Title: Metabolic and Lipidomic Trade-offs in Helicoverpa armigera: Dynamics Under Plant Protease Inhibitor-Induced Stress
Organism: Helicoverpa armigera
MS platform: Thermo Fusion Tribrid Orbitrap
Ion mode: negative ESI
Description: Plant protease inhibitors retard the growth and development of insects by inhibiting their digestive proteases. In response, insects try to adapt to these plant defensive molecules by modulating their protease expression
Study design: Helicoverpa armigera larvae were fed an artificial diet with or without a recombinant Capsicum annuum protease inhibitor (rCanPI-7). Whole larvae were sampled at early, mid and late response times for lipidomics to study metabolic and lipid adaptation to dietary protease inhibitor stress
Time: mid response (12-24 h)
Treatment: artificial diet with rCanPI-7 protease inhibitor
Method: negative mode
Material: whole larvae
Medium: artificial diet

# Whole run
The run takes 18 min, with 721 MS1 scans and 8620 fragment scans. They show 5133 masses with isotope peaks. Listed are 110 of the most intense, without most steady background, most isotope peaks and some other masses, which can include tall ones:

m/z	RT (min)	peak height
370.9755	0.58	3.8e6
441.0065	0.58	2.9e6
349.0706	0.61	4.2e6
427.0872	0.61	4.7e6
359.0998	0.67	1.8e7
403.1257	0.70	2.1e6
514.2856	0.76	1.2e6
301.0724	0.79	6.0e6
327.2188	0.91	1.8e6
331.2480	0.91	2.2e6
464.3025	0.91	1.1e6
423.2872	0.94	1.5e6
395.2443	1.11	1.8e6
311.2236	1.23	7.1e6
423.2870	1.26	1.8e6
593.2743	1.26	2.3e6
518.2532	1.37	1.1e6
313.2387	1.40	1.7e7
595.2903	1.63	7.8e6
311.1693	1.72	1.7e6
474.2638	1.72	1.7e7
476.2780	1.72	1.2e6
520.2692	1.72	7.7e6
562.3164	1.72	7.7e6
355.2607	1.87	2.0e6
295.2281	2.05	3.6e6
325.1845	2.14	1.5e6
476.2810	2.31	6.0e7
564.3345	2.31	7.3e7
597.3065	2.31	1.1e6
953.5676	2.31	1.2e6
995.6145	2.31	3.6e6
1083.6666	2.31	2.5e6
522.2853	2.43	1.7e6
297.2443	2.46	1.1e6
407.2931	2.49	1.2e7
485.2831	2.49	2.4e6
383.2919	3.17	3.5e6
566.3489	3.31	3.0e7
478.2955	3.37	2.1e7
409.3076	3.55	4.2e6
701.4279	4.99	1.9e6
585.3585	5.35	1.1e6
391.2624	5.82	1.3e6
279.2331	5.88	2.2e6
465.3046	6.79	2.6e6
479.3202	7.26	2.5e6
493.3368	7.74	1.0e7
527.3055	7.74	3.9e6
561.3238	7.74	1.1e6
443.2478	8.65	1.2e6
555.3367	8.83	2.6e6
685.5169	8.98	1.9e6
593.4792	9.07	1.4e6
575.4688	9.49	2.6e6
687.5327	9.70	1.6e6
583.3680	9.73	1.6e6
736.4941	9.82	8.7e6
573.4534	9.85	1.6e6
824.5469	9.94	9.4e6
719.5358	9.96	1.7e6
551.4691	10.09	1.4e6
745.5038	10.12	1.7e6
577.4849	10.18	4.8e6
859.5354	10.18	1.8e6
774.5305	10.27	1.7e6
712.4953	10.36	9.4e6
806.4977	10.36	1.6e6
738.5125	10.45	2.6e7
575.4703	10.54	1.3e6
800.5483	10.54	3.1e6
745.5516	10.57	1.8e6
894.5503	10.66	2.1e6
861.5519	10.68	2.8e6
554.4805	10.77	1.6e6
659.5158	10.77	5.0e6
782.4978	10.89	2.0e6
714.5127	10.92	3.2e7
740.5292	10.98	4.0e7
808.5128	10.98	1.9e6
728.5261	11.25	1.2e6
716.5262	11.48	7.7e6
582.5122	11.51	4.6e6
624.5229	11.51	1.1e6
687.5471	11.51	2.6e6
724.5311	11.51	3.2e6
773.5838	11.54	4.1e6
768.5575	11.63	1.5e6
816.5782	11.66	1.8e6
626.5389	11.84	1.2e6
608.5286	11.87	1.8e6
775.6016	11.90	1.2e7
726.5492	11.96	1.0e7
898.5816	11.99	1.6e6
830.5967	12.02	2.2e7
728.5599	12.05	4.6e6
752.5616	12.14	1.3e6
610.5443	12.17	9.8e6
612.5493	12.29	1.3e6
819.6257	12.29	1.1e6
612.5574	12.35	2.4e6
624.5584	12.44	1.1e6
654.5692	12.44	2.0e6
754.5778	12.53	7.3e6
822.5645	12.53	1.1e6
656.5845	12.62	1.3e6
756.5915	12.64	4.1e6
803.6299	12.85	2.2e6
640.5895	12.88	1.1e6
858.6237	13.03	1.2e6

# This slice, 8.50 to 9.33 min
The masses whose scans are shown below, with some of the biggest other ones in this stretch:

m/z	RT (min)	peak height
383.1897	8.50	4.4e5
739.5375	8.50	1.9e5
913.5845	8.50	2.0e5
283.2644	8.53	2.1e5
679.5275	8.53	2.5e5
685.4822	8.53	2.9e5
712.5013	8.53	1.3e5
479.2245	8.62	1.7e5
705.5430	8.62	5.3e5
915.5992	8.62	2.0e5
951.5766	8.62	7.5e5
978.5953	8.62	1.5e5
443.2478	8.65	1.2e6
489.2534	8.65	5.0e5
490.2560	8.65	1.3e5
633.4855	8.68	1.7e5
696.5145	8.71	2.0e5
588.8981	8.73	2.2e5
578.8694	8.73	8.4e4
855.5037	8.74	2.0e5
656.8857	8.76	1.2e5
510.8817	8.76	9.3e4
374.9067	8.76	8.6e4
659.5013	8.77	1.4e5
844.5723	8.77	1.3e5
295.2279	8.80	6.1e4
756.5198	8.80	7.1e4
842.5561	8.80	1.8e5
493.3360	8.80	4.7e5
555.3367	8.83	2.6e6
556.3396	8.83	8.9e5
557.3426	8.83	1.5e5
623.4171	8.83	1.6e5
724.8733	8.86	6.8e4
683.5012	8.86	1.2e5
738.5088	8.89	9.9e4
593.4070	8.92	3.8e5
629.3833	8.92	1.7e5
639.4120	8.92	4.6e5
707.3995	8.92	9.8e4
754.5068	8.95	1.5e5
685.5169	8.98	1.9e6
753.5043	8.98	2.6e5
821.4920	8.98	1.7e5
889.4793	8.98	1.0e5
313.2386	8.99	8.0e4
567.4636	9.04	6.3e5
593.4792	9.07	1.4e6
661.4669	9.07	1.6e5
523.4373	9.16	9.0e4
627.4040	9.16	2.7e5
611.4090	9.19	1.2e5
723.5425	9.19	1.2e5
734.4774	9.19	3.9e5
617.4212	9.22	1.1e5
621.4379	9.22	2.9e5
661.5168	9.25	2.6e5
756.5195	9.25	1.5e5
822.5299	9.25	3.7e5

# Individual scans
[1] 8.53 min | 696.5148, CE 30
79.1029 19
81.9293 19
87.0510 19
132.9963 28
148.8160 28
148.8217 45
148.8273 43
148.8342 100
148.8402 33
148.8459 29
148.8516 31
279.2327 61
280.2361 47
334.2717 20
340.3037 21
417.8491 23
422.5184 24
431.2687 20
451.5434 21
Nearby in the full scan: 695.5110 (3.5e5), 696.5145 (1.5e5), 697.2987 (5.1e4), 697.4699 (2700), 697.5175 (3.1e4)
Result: Likely inorganic or metal-containing ion. Estimated probability 0.65.

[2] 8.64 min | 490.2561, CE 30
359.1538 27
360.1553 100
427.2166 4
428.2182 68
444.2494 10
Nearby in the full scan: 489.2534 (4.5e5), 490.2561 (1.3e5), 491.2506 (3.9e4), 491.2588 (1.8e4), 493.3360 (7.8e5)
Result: Precursor loses CH2O2 to 444.2494. Tentative formulas, best first: C25H36N3O7- 0.68. Under C25H36N3O7-: assigned ions: 444.2494 C24H34N3O5-, 428.2182 C23H30N3O5-, 360.1553 C18H22N3O5-. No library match.

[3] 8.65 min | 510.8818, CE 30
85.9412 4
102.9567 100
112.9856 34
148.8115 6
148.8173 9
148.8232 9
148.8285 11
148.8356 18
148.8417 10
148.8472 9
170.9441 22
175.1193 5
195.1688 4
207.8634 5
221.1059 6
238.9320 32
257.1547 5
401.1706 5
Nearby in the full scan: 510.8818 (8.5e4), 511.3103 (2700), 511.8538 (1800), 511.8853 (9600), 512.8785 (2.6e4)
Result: Likely inorganic or metal-containing ion. Estimated probability 0.80.

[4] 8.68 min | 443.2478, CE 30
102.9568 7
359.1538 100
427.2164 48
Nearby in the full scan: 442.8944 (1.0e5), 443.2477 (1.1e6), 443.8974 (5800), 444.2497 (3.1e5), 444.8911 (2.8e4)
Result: Tentative formulas, best first: C23H39O6S- 0.50. Top candidate: [M-H]- of C23H40O6S. Under C23H39O6S-: assigned product ions: 427.2164 C22H35O6S-, 359.1538 C17H27O6S-. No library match.

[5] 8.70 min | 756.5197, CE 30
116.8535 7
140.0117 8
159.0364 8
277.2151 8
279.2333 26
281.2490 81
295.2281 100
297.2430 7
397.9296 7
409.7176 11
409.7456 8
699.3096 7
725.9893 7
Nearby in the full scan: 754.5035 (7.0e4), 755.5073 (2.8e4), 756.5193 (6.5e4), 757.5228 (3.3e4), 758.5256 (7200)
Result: A weak lead: PE 36:3;O, C41H76NO9P, [M-H]-. Estimated probability 0.94.
Peak assignments: 140.0117 C2H7NO4P-; 279.2333 C18H31O2-; 281.2490 C18H33O2-; 295.2281 C18H31O3-; 297.2430 C18H33O3-

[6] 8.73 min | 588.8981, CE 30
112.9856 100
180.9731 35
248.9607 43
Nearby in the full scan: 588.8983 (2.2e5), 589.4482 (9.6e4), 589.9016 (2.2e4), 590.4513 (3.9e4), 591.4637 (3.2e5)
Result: Likely inorganic or metal-containing ion. Estimated probability 0.80.

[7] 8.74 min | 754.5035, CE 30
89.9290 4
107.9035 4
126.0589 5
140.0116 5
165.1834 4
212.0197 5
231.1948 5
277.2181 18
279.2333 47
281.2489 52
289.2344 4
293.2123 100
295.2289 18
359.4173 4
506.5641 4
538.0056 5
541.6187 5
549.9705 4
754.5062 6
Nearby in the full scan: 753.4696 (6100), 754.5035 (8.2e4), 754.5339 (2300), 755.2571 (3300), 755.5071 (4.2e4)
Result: [M-H]- of PE 36:4;O, C41H74NO9P. Estimated probability 0.94.
Peak assignments: 140.0116 C2H7NO4P-; 212.0197 C8H6NO6-; 277.2181 C18H29O2-; 279.2333 C18H31O2-; 281.2489 C18H33O2-; 293.2123 C18H29O3-; 295.2289 C18H31O3-; 754.5062 C41H73NO9P- precursor

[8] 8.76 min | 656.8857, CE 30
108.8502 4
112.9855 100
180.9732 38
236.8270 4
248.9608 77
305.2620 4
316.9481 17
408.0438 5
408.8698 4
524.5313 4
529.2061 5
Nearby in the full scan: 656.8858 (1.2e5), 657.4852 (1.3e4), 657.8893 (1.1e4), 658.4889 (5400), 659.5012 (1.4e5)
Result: Likely inorganic or metal-containing ion. Estimated probability 0.80.

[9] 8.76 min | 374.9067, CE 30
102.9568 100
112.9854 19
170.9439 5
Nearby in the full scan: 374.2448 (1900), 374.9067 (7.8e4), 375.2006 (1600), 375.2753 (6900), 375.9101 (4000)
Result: Probably not a sample metabolite as such: salt cluster ion, C5H5O10ClNa5-. Estimated probability 0.97.

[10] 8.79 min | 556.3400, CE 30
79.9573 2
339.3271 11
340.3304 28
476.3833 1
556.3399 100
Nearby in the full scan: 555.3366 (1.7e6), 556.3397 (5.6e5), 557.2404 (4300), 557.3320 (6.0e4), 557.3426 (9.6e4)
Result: Ion formula C30H51O7S-; adduct and structure open. What was isolated is the M+1 isotope of that ion.

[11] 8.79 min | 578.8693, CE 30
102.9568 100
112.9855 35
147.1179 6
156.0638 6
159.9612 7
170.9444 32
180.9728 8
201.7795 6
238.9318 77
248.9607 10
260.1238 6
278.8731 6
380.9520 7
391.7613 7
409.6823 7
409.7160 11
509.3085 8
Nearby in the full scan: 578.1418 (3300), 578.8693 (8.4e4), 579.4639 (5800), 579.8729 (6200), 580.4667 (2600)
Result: Likely inorganic or metal-containing ion. Estimated probability 0.80.

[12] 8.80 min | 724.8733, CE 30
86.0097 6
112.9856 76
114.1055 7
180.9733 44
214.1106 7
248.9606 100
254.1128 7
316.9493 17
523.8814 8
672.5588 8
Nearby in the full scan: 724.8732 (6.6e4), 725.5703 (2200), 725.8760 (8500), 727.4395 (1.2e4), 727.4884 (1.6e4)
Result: Probably not a sample metabolite as such: salt cluster ion, C11H7O18F6Na8-. Estimated probability 0.87.

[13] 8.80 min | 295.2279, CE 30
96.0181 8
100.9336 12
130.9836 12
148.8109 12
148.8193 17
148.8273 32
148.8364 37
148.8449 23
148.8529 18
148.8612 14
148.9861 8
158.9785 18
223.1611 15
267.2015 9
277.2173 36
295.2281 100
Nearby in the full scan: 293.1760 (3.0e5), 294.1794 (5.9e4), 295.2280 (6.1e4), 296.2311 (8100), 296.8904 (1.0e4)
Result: Ion formula C18H31O3-; adduct and structure open. May be an in-source fragment. Much of the strong signal is not assigned to this ion.

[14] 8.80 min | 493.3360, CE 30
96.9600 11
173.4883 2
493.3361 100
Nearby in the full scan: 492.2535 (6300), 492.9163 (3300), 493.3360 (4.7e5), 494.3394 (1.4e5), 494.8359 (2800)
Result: [M-H]- of C29H50O4S; probably beta-Sitosteryl sulfate, CCC(CCC(C)C1CCC2C3CC=C4CC(OS(=O)(=O)O)CCC4(C)C3CCC12C)C(C)C or a near isomer. A better scan would help confirm this. Estimated probability 0.76.
Peak assignments: 96.9600 HO4S-; 493.3361 C29H49O4S- precursor
Chance of each structure for C29H50O4S [M-H]-: beta-Sitosteryl sulfate, CCC(CCC(C)C1CCC2C3CC=C4CC(OS(=O)(=O)O)CCC4(C)C3CCC12C)C(C)C 0.34; CCC(CCC(C)C1CCC2C3=CCC4CC(OS(=O)(=O)O)CCC4(C)C3CCC21C)C(C)C 0.11; CC(C)CCCC(C)C1CCC2(C)C3CC=C4CC(OS(=O)(=O)O)CCC4(C)C3(C)CCC12C 0.06; CCC(CCC(C)C1CCC2C3C=CC4CC(OS(=O)(=O)O)CCC4(C)C3CCC12C)C(C)C 0.04; something else 0.45

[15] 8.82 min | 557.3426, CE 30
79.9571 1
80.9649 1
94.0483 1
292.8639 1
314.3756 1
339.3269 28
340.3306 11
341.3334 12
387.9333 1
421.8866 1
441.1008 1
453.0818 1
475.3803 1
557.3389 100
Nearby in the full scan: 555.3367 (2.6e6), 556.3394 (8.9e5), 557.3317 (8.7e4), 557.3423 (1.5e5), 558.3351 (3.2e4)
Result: Tentative composition C30H51O7S-. What was isolated is the M+2 isotope of that ion. Estimated probability 0.67.

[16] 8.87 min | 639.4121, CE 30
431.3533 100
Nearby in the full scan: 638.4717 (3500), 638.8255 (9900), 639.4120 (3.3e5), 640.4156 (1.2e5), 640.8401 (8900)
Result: Ion formula C35H59O10-; adduct and structure open. Estimated probability 0.99.
Peak assignments: 431.3533 C28H47O3-

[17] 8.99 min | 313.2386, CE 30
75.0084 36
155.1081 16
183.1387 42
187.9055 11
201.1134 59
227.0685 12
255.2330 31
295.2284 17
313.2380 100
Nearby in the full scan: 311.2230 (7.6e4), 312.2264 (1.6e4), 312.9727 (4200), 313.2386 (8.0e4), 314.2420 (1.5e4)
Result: Ion formula C18H33O4-; adduct and structure open. Estimated probability 1.00.
Peak assignments: 75.0084 C2H3O3-; 155.1081 C9H15O2-; 183.1387 C11H19O2-; 201.1134 C10H17O4-; 255.2330 C16H31O2-; 295.2284 C18H31O3-; 313.2380 C18H33O4- precursor

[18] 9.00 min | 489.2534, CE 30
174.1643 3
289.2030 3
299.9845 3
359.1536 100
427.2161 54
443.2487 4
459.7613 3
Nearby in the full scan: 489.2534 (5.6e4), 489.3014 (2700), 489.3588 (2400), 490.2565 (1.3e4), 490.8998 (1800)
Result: Level 4: C24H41O8S-.
Peak assignments: 359.1536 C17H27O6S-; 427.2161 C22H35O6S-; 443.2487 C23H39O6S-

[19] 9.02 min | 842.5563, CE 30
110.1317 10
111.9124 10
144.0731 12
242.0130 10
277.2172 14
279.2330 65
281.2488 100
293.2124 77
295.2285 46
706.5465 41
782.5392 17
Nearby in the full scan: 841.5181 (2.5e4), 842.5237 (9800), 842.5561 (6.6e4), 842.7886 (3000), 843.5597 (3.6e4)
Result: [M+HCOO]- of PC 36:4;O, C44H80NO9P. Estimated probability 0.95.
Peak assignments: 242.0130 C13H7O3P-•; 277.2172 C18H29O2-; 279.2330 C18H31O2-; 281.2488 C18H33O2-; 293.2124 C18H29O3-; 295.2285 C18H31O3-

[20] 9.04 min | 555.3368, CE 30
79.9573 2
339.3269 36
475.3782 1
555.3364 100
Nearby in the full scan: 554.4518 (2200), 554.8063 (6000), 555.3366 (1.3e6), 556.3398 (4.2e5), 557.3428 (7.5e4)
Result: Likely formula C30H52O7S ([M-H]-, ion C30H51O7S-). Estimated probability 0.95.
Peak assignments: 339.3269 C22H43O2-; 555.3364 C30H51O7S- precursor

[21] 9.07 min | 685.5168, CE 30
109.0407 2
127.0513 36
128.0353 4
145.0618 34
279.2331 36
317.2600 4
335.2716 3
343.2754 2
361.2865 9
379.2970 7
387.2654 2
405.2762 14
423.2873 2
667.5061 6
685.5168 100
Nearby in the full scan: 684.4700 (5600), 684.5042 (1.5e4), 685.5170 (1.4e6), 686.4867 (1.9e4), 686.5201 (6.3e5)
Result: Ion formula C41H69N2O6-; adduct and structure open. Estimated probability 0.95. Class: Carboxylic acids and derivatives.
Peak assignments: 109.0407 C5H5N2O-; 127.0513 C5H7N2O2-; 128.0353 C5H6NO3-; 145.0618 C5H9N2O3-; 279.2331 C18H31O2-; 317.2600 C20H33N2O-; 335.2716 C20H35N2O2-; 343.2754 C22H35N2O-; 361.2865 C22H37N2O2-; 379.2970 C22H39N2O3-; 387.2654 C23H35N2O3-; 405.2762 C23H37N2O4-; 423.2873 C23H39N2O5-; 667.5061 C41H67N2O5-; 685.5168 C41H69N2O6- precursor

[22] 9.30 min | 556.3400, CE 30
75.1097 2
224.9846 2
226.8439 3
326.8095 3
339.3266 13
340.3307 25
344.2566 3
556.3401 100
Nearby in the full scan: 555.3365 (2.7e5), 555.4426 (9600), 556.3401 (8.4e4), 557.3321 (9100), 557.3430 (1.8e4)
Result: Ion formula C30H51O7S-; adduct and structure open. What was isolated is the M+1 isotope of that ion.

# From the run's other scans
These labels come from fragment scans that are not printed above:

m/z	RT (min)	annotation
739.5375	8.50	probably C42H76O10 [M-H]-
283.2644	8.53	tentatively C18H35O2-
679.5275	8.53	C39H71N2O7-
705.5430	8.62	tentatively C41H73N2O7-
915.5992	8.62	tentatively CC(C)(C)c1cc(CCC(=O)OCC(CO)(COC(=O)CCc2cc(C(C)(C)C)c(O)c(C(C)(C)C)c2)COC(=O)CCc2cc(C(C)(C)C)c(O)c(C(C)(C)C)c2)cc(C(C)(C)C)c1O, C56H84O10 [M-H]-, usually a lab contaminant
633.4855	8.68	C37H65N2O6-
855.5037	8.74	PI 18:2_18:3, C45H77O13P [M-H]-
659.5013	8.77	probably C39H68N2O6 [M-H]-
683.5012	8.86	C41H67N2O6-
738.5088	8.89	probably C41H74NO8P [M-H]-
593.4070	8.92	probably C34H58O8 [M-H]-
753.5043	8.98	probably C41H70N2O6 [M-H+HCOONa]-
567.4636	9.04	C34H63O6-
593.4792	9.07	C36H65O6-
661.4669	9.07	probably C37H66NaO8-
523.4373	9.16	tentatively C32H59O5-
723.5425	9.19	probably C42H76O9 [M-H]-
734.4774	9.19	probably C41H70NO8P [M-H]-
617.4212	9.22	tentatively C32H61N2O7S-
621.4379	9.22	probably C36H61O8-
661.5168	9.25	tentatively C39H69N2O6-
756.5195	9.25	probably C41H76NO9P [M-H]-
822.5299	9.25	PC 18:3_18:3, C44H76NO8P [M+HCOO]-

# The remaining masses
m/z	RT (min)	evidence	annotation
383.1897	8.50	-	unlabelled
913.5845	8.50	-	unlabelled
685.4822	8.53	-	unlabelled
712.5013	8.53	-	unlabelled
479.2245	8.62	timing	probably [M+Cl]- of the molecule that gives 489.2534 (C23H40O6S)
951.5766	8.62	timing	probably [M+Cl]- of the molecule that gives 915.5992 (C56H84O10), usually a lab contaminant
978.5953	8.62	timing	probably [M+NO3]- of the molecule that gives 915.5992 (C56H84O10), usually a lab contaminant
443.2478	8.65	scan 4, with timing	probably [M-H]- of the molecule that gives 489.2534 (C23H40O6S)
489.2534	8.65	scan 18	C24H41O8S-, which with 443.2478 and 479.2245 fits [M+HCOO]- of C23H40O6S
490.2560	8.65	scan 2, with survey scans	probably an isotope peak of 489.2534
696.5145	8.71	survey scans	probably an isotope peak of 695.5111
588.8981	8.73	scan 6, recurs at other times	probably an inorganic or metal-containing ion (perhaps background, or a peak's tail)
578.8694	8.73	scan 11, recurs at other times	probably an inorganic or metal-containing ion (perhaps background, or a peak's tail)
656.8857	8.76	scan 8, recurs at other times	probably an inorganic or metal-containing ion (perhaps background, or a peak's tail)
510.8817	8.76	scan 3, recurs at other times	probably an inorganic or metal-containing ion (perhaps background, or a peak's tail)
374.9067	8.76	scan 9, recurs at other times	probably a salt cluster ion (perhaps background, or a peak's tail)
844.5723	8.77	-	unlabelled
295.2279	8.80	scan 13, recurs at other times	probably C18H31O3- (the spectrum may be mixed) (perhaps background, or a peak's tail)
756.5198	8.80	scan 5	tentatively PE 36:3;O, C41H76NO9P [M-H]-
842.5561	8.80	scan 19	PC 36:4;O, C44H80NO9P [M+HCOO]-
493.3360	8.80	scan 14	likely beta-Sitosteryl sulfate or an isomer, C29H50O4S [M-H]-
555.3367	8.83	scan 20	probably C30H52O7S [M-H]-
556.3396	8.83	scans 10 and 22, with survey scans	probably an isotope peak of 555.3367
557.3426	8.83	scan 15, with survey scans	probably an isotope peak of 555.3367
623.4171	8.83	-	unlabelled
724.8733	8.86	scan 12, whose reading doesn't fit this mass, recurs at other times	unlabelled (perhaps background, or a peak's tail)
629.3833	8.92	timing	probably [M+Cl]- of the molecule that gives 593.4070 (C34H58O8)
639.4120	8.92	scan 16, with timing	probably [M+HCOO]- of the molecule that gives 593.4070 (C34H58O8)
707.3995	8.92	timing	probably [M+CF3COO]- of the molecule that gives 593.4070 (C34H58O8)
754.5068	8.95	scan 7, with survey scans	probably an isotope peak of 753.5043, and not the ion that its scan alone suggests
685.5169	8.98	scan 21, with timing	probably [M-H]- of the molecule that gives 753.5043 (C41H70N2O6)
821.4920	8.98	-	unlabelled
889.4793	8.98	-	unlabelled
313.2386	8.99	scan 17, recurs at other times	C18H33O4- (perhaps background, or a peak's tail)
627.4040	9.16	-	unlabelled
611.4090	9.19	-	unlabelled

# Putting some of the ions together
- At 8.62 min, 3 masses probably come from one molecule, tentatively CC(C)(C)c1cc(CCC(=O)OCC(CO)(COC(=O)CCc2cc(C(C)(C)C)c(O)c(C(C)(C)C)c2)COC(=O)CCc2cc(C(C)(C)C)c(O)c(C(C)(C)C)c2)cc(C(C)(C)C)c1O (C56H84O10), usually a lab contaminant: 915.5992 [M-H]-, 951.5766 [M+Cl]- and 978.5953 [M+NO3]-.
- At 8.65 min, 3 masses probably come from one molecule, C23H40O6S: 489.2534 [M+HCOO]-, 443.2478 [M-H]- and 479.2245 [M+Cl]-.
- At 8.92 min, 4 masses probably come from one molecule, C34H58O8: 593.4070 [M-H]-, 639.4120 [M+HCOO]-, 629.3833 [M+Cl]- and 707.3995 [M+CF3COO]-.
- At 8.98 min, 2 masses probably come from one molecule, C41H70N2O6: 753.5043 [M-H+HCOONa]- and 685.5169 [M-H]-.